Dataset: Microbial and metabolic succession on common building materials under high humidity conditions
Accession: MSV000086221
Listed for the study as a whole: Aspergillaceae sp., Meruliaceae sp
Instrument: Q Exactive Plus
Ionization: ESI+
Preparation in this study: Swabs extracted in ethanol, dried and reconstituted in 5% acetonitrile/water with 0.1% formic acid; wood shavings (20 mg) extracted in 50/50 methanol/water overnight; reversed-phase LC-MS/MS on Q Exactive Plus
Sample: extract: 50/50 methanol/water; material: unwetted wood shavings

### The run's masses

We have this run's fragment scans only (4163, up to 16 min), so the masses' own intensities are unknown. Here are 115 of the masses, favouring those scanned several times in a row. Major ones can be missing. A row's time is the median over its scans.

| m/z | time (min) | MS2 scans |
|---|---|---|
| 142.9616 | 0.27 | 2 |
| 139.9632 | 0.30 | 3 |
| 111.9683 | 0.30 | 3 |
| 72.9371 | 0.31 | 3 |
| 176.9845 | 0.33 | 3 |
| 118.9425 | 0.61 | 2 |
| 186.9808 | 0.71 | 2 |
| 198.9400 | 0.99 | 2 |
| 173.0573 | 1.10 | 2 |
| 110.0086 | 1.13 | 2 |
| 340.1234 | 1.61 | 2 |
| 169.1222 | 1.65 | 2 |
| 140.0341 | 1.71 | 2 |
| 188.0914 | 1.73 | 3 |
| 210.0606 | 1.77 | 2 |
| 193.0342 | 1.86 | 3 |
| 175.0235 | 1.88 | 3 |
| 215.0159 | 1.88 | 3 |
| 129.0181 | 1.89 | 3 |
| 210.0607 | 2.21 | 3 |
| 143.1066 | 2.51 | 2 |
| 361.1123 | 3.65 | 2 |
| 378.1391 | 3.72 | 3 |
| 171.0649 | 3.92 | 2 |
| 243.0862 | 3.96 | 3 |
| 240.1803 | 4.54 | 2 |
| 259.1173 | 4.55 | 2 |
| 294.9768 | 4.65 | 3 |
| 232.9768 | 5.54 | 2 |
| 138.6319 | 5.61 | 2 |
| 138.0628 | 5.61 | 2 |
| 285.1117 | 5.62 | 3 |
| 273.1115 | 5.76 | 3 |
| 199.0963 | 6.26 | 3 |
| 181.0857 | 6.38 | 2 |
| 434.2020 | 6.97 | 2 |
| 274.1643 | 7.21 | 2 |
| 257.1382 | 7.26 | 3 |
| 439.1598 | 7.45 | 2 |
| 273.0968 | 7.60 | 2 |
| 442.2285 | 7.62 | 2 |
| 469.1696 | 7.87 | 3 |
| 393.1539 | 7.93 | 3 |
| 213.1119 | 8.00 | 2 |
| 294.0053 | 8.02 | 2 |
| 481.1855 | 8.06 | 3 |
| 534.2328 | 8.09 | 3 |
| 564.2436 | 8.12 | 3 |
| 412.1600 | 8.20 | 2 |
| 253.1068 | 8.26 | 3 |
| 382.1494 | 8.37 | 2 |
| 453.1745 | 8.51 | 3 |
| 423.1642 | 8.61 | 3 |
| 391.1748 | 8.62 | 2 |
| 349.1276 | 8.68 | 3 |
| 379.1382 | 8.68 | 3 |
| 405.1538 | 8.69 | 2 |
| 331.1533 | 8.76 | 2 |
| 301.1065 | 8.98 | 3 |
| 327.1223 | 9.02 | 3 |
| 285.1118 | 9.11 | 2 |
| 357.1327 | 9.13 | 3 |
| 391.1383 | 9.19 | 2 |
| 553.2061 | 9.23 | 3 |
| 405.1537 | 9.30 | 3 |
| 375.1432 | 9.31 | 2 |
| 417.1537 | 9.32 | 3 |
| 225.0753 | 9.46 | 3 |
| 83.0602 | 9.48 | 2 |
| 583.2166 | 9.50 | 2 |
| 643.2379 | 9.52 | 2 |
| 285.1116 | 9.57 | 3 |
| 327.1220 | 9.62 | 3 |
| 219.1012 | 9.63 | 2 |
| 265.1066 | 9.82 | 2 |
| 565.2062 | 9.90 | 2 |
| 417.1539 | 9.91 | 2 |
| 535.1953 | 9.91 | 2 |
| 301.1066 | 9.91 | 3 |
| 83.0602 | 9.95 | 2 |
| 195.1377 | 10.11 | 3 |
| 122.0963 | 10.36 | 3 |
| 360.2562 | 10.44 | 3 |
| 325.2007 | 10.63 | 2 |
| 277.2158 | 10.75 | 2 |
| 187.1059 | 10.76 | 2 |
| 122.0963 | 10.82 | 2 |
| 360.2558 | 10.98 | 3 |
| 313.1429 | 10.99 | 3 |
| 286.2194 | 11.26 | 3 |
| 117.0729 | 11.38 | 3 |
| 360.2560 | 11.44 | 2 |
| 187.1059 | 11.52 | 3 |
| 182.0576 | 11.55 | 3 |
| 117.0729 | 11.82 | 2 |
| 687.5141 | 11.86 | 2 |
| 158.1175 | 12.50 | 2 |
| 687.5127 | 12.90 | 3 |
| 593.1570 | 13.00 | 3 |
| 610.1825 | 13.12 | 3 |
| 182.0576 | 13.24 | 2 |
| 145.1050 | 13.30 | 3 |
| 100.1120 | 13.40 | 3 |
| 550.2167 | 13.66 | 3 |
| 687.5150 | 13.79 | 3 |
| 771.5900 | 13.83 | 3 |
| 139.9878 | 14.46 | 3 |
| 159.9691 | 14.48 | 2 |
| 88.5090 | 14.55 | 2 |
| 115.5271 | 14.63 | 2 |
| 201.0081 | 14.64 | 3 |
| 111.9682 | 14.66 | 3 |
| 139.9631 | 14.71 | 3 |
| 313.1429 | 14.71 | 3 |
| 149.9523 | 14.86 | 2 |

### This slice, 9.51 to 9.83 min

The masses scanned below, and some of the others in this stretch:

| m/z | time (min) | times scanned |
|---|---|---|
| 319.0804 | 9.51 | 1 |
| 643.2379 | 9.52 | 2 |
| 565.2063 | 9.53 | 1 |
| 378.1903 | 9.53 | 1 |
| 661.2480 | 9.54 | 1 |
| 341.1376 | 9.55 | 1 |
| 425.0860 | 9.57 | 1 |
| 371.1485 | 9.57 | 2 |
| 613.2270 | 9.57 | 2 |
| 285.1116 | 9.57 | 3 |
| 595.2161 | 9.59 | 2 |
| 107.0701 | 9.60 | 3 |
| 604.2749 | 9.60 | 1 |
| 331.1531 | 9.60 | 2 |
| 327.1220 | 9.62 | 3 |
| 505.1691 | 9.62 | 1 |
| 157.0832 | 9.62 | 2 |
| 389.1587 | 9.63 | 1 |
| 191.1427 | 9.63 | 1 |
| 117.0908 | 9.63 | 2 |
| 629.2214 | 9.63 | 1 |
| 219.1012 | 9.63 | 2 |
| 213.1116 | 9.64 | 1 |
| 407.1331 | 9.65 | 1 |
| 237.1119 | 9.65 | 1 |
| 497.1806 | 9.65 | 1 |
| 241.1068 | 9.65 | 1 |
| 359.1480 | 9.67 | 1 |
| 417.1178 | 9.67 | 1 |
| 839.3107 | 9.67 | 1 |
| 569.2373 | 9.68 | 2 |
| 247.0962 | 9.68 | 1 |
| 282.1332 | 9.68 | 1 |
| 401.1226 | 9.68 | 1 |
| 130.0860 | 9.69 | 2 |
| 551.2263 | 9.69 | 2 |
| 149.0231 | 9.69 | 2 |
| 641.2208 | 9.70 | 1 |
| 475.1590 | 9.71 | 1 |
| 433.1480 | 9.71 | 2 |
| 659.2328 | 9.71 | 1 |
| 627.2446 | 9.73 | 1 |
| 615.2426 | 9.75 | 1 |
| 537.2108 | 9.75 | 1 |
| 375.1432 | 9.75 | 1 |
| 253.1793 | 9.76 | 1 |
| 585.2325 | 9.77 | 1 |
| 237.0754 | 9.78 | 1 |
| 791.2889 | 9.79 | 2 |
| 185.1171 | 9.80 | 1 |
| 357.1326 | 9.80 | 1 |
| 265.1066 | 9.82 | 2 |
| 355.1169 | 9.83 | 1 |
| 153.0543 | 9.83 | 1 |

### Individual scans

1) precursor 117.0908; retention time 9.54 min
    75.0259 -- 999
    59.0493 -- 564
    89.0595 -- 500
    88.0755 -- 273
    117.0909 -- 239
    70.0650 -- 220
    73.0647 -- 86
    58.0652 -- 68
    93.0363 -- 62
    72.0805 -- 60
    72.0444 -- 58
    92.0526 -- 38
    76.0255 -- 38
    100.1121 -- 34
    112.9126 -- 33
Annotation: The ion at 59.0493 would be the monomer if this is a proton-bound dimer. Mass differences fit C2H4 to 89.0595. Small ions: 89.0595 C4H9O2+, 88.0755 C4H10NO+, 73.0647 C4H9O+, 72.0805 C4H10N+, 72.0444 C3H6NO+, 70.0650 C4H8N+, 59.0493 C3H7O+, 58.0652 C3H8N+.

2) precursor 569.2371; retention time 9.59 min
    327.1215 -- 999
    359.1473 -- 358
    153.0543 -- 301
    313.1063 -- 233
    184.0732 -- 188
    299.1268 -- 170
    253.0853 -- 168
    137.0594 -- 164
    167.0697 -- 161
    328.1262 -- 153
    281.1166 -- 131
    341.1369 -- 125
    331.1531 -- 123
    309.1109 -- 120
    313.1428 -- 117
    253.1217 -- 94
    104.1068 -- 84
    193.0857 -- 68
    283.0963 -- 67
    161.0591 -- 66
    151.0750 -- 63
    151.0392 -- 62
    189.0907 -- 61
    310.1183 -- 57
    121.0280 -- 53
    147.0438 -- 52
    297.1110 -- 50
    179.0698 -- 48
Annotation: Composition C31H37O10+; not identified further.
Peak assignments:
121.0280: C7H5O2+
137.0594: C8H9O2+
147.0438: C9H7O2+
151.0392: C8H7O3+
151.0750: C9H11O2+
153.0543: C8H9O3+
161.0591: C10H9O2+
167.0697: C9H11O3+
179.0698: C10H11O3+
189.0907: C12H13O2+
193.0857: C11H13O3+
253.0853: C16H13O3+
253.1217: C17H17O2+
281.1166: C18H17O3+
283.0963: C17H15O4+
297.1110: C18H17O4+
299.1268: C18H19O4+
309.1109: C19H17O4+
313.1063: C18H17O5+
313.1428: C19H21O4+
327.1215: C19H19O5+
331.1531: C19H23O5+
341.1369: C20H21O5+
359.1473: C20H23O6+

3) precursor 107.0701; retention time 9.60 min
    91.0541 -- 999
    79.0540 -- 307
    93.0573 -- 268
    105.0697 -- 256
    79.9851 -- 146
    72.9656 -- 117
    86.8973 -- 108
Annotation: Composition C4H11O3+; not identified further. A better scan would help confirm this. Some main peaks are unassigned, so the spectrum may be mixed.

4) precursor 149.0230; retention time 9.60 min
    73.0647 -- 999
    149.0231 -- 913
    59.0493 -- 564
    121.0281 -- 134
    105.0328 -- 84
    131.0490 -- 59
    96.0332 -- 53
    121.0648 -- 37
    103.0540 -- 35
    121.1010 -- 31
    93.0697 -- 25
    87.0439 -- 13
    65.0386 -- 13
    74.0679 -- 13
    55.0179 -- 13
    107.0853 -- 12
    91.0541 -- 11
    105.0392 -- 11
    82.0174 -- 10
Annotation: Ion formula probably C8H5O3+. The call may need more than this one scan. Some main peaks are unassigned, so the spectrum may be mixed.

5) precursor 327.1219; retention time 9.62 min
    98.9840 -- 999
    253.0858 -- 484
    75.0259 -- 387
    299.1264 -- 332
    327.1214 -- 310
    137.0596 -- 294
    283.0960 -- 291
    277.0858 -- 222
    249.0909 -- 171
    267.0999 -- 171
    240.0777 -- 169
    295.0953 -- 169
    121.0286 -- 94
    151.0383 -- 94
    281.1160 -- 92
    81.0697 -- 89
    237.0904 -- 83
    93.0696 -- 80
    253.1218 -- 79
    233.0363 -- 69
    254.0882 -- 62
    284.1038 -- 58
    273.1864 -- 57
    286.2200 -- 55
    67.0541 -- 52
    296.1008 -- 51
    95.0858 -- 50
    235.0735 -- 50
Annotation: Composition C19H19O5+; not identified further. A better scan would help confirm this.
Peak assignments:
67.0541: C5H7+
81.0697: C6H9+
93.0696: C7H9+
95.0858: C7H11+
121.0286: C7H5O2+
137.0596: C8H9O2+ (loss of C11H10O3)
151.0383: C8H7O3+ (loss of C11H12O2)
237.0904: C16H13O2+ (loss of C3H6O3)
240.0777: C15H12O3+•
249.0909: C17H13O2+ (loss of C2H6O3)
253.0858: C16H13O3+ (loss of C3H6O2)
253.1218: C17H17O2+ (loss of C2H2O3)
277.0858: C18H13O3+
281.1160: C18H17O3+ (loss of CH2O2)
283.0960: C17H15O4+ (loss of C2H4O)
295.0953: C18H15O4+ (loss of CH4O)
299.1264: C18H19O4+ (loss of CO)
327.1214: C19H19O5+ precursor

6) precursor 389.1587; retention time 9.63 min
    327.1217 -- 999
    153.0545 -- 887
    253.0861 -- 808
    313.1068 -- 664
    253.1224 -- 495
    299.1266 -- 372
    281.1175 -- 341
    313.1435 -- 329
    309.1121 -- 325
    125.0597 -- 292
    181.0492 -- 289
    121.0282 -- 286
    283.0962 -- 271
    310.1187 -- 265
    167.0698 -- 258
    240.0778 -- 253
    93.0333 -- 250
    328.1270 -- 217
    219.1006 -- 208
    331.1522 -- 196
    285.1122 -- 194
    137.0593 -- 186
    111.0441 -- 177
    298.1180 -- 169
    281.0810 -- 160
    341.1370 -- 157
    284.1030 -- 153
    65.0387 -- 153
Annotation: Ion formula probably C21H25O7+.
Peak assignments:
65.0387: C5H5+
93.0333: C6H5O+
111.0441: C6H7O2+
121.0282: C7H5O2+
125.0597: C7H9O2+
137.0593: C8H9O2+
153.0545: C8H9O3+
167.0698: C9H11O3+
181.0492: C9H9O4+
219.1006: C13H15O3+ (loss of C8H10O4)
240.0778: C15H12O3+•
253.0861: C16H13O3+ (loss of C5H12O4)
253.1224: C17H17O2+ (loss of C4H8O5)
281.1175: C18H17O3+ (loss of C3H8O4)
283.0962: C17H15O4+ (loss of C4H10O3)
284.1030: C17H16O4+•
285.1122: C17H17O4+ (loss of C4H8O3)
299.1266: C18H19O4+ (loss of C3H6O3)
309.1121: C19H17O4+
310.1187: C19H18O4+•
313.1068: C18H17O5+ (loss of C3H8O2)
313.1435: C19H21O4+ (loss of C2H4O3)
327.1217: C19H19O5+ (loss of C2H6O2)
331.1522: C19H23O5+ (loss of C2H2O2)
341.1370: C20H21O5+ (loss of CH4O2)

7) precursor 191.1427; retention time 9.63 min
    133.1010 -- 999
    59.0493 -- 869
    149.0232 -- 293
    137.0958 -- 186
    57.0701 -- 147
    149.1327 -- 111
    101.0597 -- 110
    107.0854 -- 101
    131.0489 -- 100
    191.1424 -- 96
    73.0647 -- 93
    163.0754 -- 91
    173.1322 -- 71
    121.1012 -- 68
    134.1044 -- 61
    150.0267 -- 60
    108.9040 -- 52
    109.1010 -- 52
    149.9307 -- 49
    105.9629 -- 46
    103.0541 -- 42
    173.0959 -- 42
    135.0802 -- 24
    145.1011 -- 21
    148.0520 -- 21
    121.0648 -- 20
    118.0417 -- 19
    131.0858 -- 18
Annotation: Composition C13H19O+; not identified further.
Peak assignments:
57.0701: C4H9+ (loss of C9H10O)
59.0493: C3H7O+ (loss of C10H12)
73.0647: C4H9O+ (loss of C9H10)
103.0541: C8H7+ (loss of C5H12O)
107.0854: C8H11+ (loss of C5H8O)
109.1010: C8H13+ (loss of C5H6O)
121.1012: C9H13+ (loss of C4H6O)
133.1010: C10H13+ (loss of C3H6O)
137.0958: C9H13O+ (loss of C4H6)
149.1327: C11H17+ (loss of C2H2O)
173.1322: C13H17+ (loss of H2O)
191.1424: C13H19O+ precursor

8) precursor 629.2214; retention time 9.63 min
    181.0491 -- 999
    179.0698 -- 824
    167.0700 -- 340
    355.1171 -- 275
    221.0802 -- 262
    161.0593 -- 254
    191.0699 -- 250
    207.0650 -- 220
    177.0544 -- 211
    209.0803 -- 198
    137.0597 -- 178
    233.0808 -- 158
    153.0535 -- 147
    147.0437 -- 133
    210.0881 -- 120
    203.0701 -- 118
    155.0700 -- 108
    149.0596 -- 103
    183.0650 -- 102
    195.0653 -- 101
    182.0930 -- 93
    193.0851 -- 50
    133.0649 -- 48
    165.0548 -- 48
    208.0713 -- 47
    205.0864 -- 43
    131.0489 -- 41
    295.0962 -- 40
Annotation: Ion C32H37O13+, likely [M+H]+ of C32H36O13; structure open. Likely class: Furanoid lignans.
Peak assignments:
131.0489: C9H7O+
133.0649: C9H9O+
137.0597: C8H9O2+
147.0437: C9H7O2+
149.0596: C9H9O2+
153.0535: C8H9O3+
155.0700: C8H11O3+
161.0593: C10H9O2+
165.0548: C9H9O3+
167.0700: C9H11O3+
177.0544: C10H9O3+
179.0698: C10H11O3+
181.0491: C9H9O4+
183.0650: C9H11O4+
191.0699: C11H11O3+
193.0851: C11H13O3+
195.0653: C10H11O4+
203.0701: C12H11O3+
205.0864: C12H13O3+
207.0650: C11H11O4+
209.0803: C11H13O4+
210.0881: C11H14O4+•
221.0802: C12H13O4+
233.0808: C13H13O4+
355.1171: C20H19O6+

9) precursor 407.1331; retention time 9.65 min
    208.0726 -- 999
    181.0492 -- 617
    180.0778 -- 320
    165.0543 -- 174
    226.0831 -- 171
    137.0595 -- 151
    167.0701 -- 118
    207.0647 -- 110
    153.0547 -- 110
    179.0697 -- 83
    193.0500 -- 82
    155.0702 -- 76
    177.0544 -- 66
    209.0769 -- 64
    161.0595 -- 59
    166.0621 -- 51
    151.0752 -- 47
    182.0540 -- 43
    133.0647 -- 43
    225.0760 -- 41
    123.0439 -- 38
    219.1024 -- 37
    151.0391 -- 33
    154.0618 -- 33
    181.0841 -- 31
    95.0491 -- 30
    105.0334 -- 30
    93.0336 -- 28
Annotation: Ion C20H23O9+, likely [M+H]+ of C20H22O9; structure open.
Peak assignments:
133.0647: C9H9O+
137.0595: C8H9O2+
151.0752: C9H11O2+
153.0547: C8H9O3+
155.0702: C8H11O3+
161.0595: C10H9O2+
165.0543: C9H9O3+
167.0701: C9H11O3+
177.0544: C10H9O3+
179.0697: C10H11O3+
180.0778: C10H12O3+•
181.0492: C9H9O4+
193.0500: C10H9O4+
207.0647: C11H11O4+
208.0726: C11H12O4+•
225.0760: C11H13O5+ (loss of C9H10O4)
226.0831: C11H14O5+•
Candidates for C20H22O9 [M+H]+, with the chance of each:
COc1cc(C(=O)C(CO)Oc2c(OC)cc(C=O)cc2OC)cc(OC)c1O (in silico): 13%
none of these: 87%

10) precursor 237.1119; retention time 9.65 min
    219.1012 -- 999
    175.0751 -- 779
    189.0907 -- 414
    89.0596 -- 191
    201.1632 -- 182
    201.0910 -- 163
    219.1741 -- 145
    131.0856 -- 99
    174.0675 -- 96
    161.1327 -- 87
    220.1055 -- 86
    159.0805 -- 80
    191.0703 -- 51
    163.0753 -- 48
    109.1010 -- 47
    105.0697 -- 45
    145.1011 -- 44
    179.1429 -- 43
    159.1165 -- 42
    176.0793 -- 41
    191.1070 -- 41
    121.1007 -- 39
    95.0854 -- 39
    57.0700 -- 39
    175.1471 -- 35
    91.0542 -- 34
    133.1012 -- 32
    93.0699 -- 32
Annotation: Ion C13H17O4+, likely [M+H]+ of C13H16O4; structure open.
Peak assignments:
89.0596: C4H9O2+ (loss of C9H8O2)
105.0697: C8H9+ (loss of C5H8O4)
109.1010: C8H13+ (loss of C5H4O4)
131.0856: C10H11+ (loss of C3H6O4)
145.1011: C11H13+ (loss of C2H4O4)
159.0805: C11H11O+ (loss of C2H6O3)
159.1165: C12H15+ (loss of CH2O4)
163.0753: C10H11O2+ (loss of C3H6O2)
175.0751: C11H11O2+ (loss of C2H6O2)
189.0907: C12H13O2+ (loss of CH4O2)
191.0703: C11H11O3+ (loss of C2H6O)
191.1070: C12H15O2+ (loss of CH2O2)
201.0910: C13H13O2+ (loss of 2 H2O)
219.1012: C13H15O3+ (loss of H2O)
Candidates for C13H16O4 [M+H]+, with the chance of each:
COc1cc(C2OCC3COCC32)ccc1O: 17%
COc1cc(C23COCC2COC3)ccc1O: 14%
none of these: 69%

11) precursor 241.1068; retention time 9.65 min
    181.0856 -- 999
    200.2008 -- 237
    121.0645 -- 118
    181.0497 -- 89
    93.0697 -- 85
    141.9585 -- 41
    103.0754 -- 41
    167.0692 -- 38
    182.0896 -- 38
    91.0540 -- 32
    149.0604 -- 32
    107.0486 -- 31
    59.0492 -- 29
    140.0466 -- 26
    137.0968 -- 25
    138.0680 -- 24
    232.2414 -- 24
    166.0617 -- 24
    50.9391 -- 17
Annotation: Ion C12H17O5+, likely [M+H]+ of C12H16O5; structure open.
Peak assignments:
93.0697: C7H9+ (loss of C5H8O5)
103.0754: C5H11O2+ (loss of C7H6O3)
121.0645: C8H9O+ (loss of C4H8O4)
181.0497: C9H9O4+ (loss of C3H8O)
181.0856: C10H13O3+ (loss of C2H4O2)

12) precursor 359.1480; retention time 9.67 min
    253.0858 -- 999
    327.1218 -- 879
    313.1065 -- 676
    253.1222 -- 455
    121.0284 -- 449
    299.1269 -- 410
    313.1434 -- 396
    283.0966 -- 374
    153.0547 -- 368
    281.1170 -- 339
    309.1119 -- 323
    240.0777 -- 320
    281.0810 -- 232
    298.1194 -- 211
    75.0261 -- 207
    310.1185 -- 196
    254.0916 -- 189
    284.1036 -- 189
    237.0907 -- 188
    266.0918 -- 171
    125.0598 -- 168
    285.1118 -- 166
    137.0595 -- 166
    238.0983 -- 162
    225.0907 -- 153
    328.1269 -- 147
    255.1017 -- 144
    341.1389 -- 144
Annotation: Ion C20H23O6+, likely [M+H]+ of C20H22O6; structure open. Likely class: 2-arylbenzofuran flavonoids.
Peak assignments:
121.0284: C7H5O2+
125.0598: C7H9O2+
137.0595: C8H9O2+
153.0547: C8H9O3+
225.0907: C15H13O2+ (loss of C5H10O4)
237.0907: C16H13O2+ (loss of C4H10O4)
238.0983: C16H14O2+•
240.0777: C15H12O3+•
253.0858: C16H13O3+ (loss of C4H10O3)
253.1222: C17H17O2+ (loss of C3H6O4)
255.1017: C16H15O3+ (loss of C4H8O3)
281.0810: C17H13O4+
281.1170: C18H17O3+ (loss of C2H6O3)
283.0966: C17H15O4+ (loss of C3H8O2)
284.1036: C17H16O4+•
285.1118: C17H17O4+ (loss of C3H6O2)
298.1194: C18H18O4+•
299.1269: C18H19O4+ (loss of C2H4O2)
309.1119: C19H17O4+
310.1185: C19H18O4+•
313.1065: C18H17O5+ (loss of C2H6O)
313.1434: C19H21O4+ (loss of CH2O2)
327.1218: C19H19O5+ (loss of CH4O)
341.1389: C20H21O5+ (loss of H2O)
Candidates for C20H22O6 [M+H]+, with the chance of each:
COc1cc(-c2cc3cc(CCCO)cc(OC)c3o2)cc(OC)c1O: 49%
none of these: 51%

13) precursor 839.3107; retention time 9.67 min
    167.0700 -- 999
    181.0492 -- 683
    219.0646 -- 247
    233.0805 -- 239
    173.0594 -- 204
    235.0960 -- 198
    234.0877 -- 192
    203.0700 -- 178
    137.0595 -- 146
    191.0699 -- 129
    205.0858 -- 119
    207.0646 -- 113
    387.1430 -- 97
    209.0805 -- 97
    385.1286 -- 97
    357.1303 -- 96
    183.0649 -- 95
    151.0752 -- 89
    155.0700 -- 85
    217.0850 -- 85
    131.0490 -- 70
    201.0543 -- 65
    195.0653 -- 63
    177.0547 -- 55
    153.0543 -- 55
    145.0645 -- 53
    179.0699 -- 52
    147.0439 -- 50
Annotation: Composition C43H51O17+; not identified further.
Peak assignments:
131.0490: C9H7O+
137.0595: C8H9O2+
145.0645: C10H9O+
147.0439: C9H7O2+
151.0752: C9H11O2+
153.0543: C8H9O3+
155.0700: C8H11O3+
167.0700: C9H11O3+
173.0594: C11H9O2+
177.0547: C10H9O3+
179.0699: C10H11O3+
181.0492: C9H9O4+
183.0649: C9H11O4+
191.0699: C11H11O3+
195.0653: C10H11O4+
201.0543: C12H9O3+
203.0700: C12H11O3+
205.0858: C12H13O3+
207.0646: C11H11O4+
209.0805: C11H13O4+
217.0850: C13H13O3+
219.0646: C12H11O4+
233.0805: C13H13O4+
234.0877: C13H14O4+•
235.0960: C13H15O4+
385.1286: C21H21O7+
387.1430: C21H23O7+

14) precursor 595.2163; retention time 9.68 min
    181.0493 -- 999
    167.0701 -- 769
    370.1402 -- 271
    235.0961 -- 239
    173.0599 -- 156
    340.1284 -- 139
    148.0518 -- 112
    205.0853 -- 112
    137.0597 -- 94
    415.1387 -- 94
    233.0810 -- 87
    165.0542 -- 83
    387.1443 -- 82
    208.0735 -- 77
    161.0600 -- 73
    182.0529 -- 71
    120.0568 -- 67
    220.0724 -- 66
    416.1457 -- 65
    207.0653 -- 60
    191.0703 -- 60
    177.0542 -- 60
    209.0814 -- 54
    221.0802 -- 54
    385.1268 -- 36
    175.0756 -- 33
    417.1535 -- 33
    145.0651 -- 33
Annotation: Composition C32H35O11+; not identified further. Likely class: Furanoid lignans.
Peak assignments:
137.0597: C8H9O2+
148.0518: C9H8O2+•
161.0600: C10H9O2+
165.0542: C9H9O3+
167.0701: C9H11O3+
173.0599: C11H9O2+
177.0542: C10H9O3+
181.0493: C9H9O4+
191.0703: C11H11O3+
205.0853: C12H13O3+
207.0653: C11H11O4+
209.0814: C11H13O4+
221.0802: C12H13O4+
233.0810: C13H13O4+
235.0961: C13H15O4+
370.1402: C21H22O6+•
387.1443: C21H23O7+
415.1387: C22H23O8+ (loss of C10H12O3)

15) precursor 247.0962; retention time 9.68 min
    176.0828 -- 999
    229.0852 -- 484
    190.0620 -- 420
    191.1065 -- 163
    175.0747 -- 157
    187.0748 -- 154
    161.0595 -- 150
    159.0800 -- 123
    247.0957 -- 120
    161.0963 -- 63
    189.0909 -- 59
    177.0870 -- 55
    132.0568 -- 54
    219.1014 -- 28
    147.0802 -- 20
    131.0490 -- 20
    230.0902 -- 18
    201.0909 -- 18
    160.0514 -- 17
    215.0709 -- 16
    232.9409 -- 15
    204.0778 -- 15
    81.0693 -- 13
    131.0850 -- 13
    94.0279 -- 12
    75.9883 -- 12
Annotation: Composition C14H15O4+; not identified further.
Peak assignments:
159.0800: C11H11O+ (loss of C3H4O3)
161.0595: C10H9O2+ (loss of C4H6O2)
161.0963: C11H13O+ (loss of C3H2O3)
175.0747: C11H11O2+ (loss of C3H4O2)
176.0828: C11H12O2+•
187.0748: C12H11O2+ (loss of C2H4O2)
189.0909: C12H13O2+ (loss of C2H2O2)
190.0620: C11H10O3+•
191.1065: C12H15O2+ (loss of C2O2)
229.0852: C14H13O3+ (loss of H2O)
247.0957: C14H15O4+ precursor

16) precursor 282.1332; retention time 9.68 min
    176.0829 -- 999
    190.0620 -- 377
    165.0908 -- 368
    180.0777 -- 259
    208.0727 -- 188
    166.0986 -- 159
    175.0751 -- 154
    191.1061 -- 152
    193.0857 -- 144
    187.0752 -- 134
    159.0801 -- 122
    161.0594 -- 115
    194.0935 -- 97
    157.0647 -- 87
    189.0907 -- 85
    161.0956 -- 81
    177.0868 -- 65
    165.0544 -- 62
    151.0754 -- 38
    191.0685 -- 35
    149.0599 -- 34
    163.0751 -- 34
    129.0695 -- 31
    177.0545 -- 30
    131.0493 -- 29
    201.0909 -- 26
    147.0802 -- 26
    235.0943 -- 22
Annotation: Composition C14H20NO5+; not identified further.
Peak assignments:
157.0647: C11H9O+
159.0801: C11H11O+ (loss of C3H9NO4)
161.0594: C10H9O2+ (loss of C4H11NO3)
161.0956: C11H13O+ (loss of C3H7NO4)
165.0544: C9H9O3+ (loss of C5H11NO2)
165.0908: C10H13O2+ (loss of C4H7NO3)
166.0986: C10H14O2+•
175.0751: C11H11O2+ (loss of C3H9NO3)
176.0829: C11H12O2+•
180.0777: C10H12O3+•
187.0752: C12H11O2+
189.0907: C12H13O2+ (loss of C2H7NO3)
190.0620: C11H10O3+•
191.1061: C12H15O2+ (loss of C2H5NO3)
193.0857: C11H13O3+ (loss of C3H7NO2)
208.0727: C11H12O4+•

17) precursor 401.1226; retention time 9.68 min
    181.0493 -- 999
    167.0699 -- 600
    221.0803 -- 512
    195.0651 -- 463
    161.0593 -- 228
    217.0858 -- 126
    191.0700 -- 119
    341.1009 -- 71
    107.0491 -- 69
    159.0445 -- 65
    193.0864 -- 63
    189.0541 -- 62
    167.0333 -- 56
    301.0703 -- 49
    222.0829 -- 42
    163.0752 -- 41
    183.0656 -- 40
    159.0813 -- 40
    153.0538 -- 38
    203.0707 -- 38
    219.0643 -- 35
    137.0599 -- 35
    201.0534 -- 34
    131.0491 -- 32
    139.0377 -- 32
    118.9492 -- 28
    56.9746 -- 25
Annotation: Ion C21H21O8+, likely [M+H]+ of C21H20O8; structure open.
Peak assignments:
107.0491: C7H7O+
159.0445: C10H7O2+
161.0593: C10H9O2+
163.0752: C10H11O2+
167.0333: C8H7O4+
167.0699: C9H11O3+
181.0493: C9H9O4+
183.0656: C9H11O4+
189.0541: C11H9O3+
191.0700: C11H11O3+
193.0864: C11H13O3+
195.0651: C10H11O4+
217.0858: C13H13O3+ (loss of C8H8O5)
221.0803: C12H13O4+ (loss of C9H8O4)
301.0703: C16H13O6+ (loss of C5H8O2)
341.1009: C19H17O6+ (loss of C2H4O2)

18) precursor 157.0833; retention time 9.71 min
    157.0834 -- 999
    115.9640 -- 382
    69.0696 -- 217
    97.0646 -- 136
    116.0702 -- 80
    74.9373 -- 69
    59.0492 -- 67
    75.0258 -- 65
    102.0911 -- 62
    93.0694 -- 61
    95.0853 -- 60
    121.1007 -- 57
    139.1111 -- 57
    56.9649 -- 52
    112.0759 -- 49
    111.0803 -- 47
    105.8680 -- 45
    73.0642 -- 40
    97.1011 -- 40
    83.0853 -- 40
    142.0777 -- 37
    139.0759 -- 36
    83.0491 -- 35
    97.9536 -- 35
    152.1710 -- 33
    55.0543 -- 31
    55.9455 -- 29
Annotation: Composition C6H14NaO3+; not identified further. This ion alone may not settle the call.

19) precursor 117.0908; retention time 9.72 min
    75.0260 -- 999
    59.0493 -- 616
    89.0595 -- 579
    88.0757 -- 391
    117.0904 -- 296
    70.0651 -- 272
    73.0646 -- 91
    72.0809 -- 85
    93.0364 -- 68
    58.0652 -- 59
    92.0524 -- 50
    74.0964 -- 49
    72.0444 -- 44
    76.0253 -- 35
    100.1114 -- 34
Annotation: The ion at 59.0493 would be the monomer if this is a proton-bound dimer. Mass differences fit C2H4 to 89.0595. Small ions: 89.0595 C4H9O2+, 88.0757 C4H10NO+, 73.0646 C4H9O+, 72.0809 C4H10N+, 70.0651 C4H8N+, 59.0493 C3H7O+, 58.0652 C3H8N+.

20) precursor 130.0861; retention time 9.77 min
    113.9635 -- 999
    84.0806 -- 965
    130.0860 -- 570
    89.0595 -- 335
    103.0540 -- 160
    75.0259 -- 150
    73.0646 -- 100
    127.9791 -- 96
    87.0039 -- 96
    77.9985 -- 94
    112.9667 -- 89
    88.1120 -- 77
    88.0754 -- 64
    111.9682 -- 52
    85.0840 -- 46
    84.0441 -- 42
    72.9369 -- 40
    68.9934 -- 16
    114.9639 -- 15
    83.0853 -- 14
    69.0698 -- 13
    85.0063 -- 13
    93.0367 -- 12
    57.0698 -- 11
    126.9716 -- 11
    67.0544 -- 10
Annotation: Composition C6H12NO2+; not identified further.
Peak assignments:
73.0646: C4H9O+ (loss of C2H3NO)
84.0441: C4H6NO+ (loss of C2H6O)
84.0806: C5H10N+ (loss of CH2O2)
88.0754: C4H10NO+ (loss of C2H2O)
89.0595: C4H9O2+ (loss of C2H3N)
130.0860: C6H12NO2+ precursor

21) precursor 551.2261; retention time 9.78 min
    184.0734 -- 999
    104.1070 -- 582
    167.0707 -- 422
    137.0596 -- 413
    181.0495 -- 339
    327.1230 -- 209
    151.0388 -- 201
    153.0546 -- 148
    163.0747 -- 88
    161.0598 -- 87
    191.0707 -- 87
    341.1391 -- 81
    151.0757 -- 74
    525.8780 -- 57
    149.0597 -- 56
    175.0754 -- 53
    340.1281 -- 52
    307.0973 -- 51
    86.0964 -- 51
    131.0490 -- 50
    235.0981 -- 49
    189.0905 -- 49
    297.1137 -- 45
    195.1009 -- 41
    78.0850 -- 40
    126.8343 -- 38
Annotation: Small ions: 167.0707 C9H11O3+, 153.0546 C8H9O3+, 151.0757 C9H11O2+, 104.1070 C5H14NO+, 86.0964 C5H12N+.

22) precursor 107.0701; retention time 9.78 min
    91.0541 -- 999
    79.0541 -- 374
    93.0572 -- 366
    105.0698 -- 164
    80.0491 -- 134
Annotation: Composition C4H11O3+; not identified further. A better scan would help confirm this. Some main peaks are unassigned, so the spectrum may be mixed.

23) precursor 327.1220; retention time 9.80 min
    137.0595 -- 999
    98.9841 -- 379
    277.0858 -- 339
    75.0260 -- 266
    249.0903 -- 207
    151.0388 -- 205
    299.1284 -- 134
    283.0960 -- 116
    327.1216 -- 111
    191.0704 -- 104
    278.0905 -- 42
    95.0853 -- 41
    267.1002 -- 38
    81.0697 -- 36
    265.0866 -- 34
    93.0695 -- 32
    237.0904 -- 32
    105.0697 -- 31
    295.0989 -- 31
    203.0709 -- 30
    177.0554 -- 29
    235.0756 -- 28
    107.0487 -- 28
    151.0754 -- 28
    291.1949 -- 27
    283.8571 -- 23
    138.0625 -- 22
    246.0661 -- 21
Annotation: Composition C19H19O5+; not identified further.
Peak assignments:
95.0853: C7H11+
137.0595: C8H9O2+ (loss of C11H10O3)
151.0388: C8H7O3+ (loss of C11H12O2)
191.0704: C11H11O3+ (loss of C8H8O2)
249.0903: C17H13O2+ (loss of C2H6O3)
277.0858: C18H13O3+
283.0960: C17H15O4+ (loss of C2H4O)
299.1284: C18H19O4+ (loss of CO)
327.1216: C19H19O5+ precursor

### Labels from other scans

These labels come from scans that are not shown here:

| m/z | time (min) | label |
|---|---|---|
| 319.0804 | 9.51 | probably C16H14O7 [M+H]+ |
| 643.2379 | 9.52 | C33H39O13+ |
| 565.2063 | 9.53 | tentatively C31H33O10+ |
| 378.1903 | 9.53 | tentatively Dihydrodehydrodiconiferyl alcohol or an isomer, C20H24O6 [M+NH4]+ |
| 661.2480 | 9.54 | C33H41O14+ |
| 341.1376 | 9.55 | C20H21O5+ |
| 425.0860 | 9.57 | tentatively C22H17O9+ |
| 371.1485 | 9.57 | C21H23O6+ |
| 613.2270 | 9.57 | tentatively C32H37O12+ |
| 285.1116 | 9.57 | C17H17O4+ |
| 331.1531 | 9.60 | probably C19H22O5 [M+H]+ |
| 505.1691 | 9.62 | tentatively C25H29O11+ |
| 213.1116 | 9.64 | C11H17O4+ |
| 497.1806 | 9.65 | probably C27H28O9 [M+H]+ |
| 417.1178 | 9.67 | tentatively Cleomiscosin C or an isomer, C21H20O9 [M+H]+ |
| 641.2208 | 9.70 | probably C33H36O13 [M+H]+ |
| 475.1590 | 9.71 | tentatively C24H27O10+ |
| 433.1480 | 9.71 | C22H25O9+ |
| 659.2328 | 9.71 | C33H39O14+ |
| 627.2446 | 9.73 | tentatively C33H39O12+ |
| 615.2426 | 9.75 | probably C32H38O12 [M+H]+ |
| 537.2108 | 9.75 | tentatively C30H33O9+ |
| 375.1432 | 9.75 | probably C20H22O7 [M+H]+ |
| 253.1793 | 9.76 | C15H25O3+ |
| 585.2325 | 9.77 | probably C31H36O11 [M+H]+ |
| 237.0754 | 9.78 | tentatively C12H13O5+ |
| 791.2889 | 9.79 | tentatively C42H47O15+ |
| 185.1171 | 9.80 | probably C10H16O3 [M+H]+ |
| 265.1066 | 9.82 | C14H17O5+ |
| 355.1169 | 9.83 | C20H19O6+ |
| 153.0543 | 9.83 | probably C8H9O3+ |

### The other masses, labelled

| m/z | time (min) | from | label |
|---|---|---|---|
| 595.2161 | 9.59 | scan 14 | C32H35O11+ |
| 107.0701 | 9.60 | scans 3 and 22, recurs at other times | probably C4H11O3+ (the spectrum may be mixed) (perhaps background, or a peak's tail) |
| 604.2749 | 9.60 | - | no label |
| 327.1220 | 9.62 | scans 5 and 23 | probably C19H19O5+ |
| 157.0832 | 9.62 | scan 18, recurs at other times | probably C6H14NaO3+ (perhaps background, or a peak's tail) |
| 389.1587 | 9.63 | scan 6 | tentatively C21H25O7+ |
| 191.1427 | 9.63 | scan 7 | C13H19O+ |
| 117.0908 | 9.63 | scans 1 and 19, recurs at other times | no label (perhaps background, or a peak's tail) |
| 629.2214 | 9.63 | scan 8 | probably C32H36O13 [M+H]+ |
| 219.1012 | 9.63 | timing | probably [M+H-H2O]+ of the molecule that gives 237.1119 (C13H16O4) |
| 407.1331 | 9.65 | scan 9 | probably C20H22O9 [M+H]+ |
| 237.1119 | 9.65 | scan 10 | probably C13H16O4 [M+H]+ |
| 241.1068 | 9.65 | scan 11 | probably C12H16O5 [M+H]+ |
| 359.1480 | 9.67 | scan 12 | probably C20H22O6 [M+H]+ |
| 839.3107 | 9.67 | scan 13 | C43H51O17+ |
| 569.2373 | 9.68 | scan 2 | C31H37O10+ |
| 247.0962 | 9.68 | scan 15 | C14H15O4+ |
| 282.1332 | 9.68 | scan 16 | C14H20NO5+ |
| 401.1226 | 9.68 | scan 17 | probably C21H20O8 [M+H]+ |
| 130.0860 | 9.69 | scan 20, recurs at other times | C6H12NO2+ (perhaps background, or a peak's tail) |
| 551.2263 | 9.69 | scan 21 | no label |
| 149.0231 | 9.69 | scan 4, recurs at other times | tentatively C8H5O3+ (the spectrum may be mixed) (perhaps background, or a peak's tail) |
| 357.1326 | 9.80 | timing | probably [M+H-H2O]+ of the molecule that gives 375.1432 (C20H22O7) |

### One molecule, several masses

- At 9.65 min, 2 masses probably come from one molecule, C13H16O4: 237.1119 [M+H]+ and 219.1012 [M+H-H2O]+.
- At 9.75 min, 2 masses probably come from one molecule, C20H22O7: 375.1432 [M+H]+ and 357.1326 [M+H-H2O]+.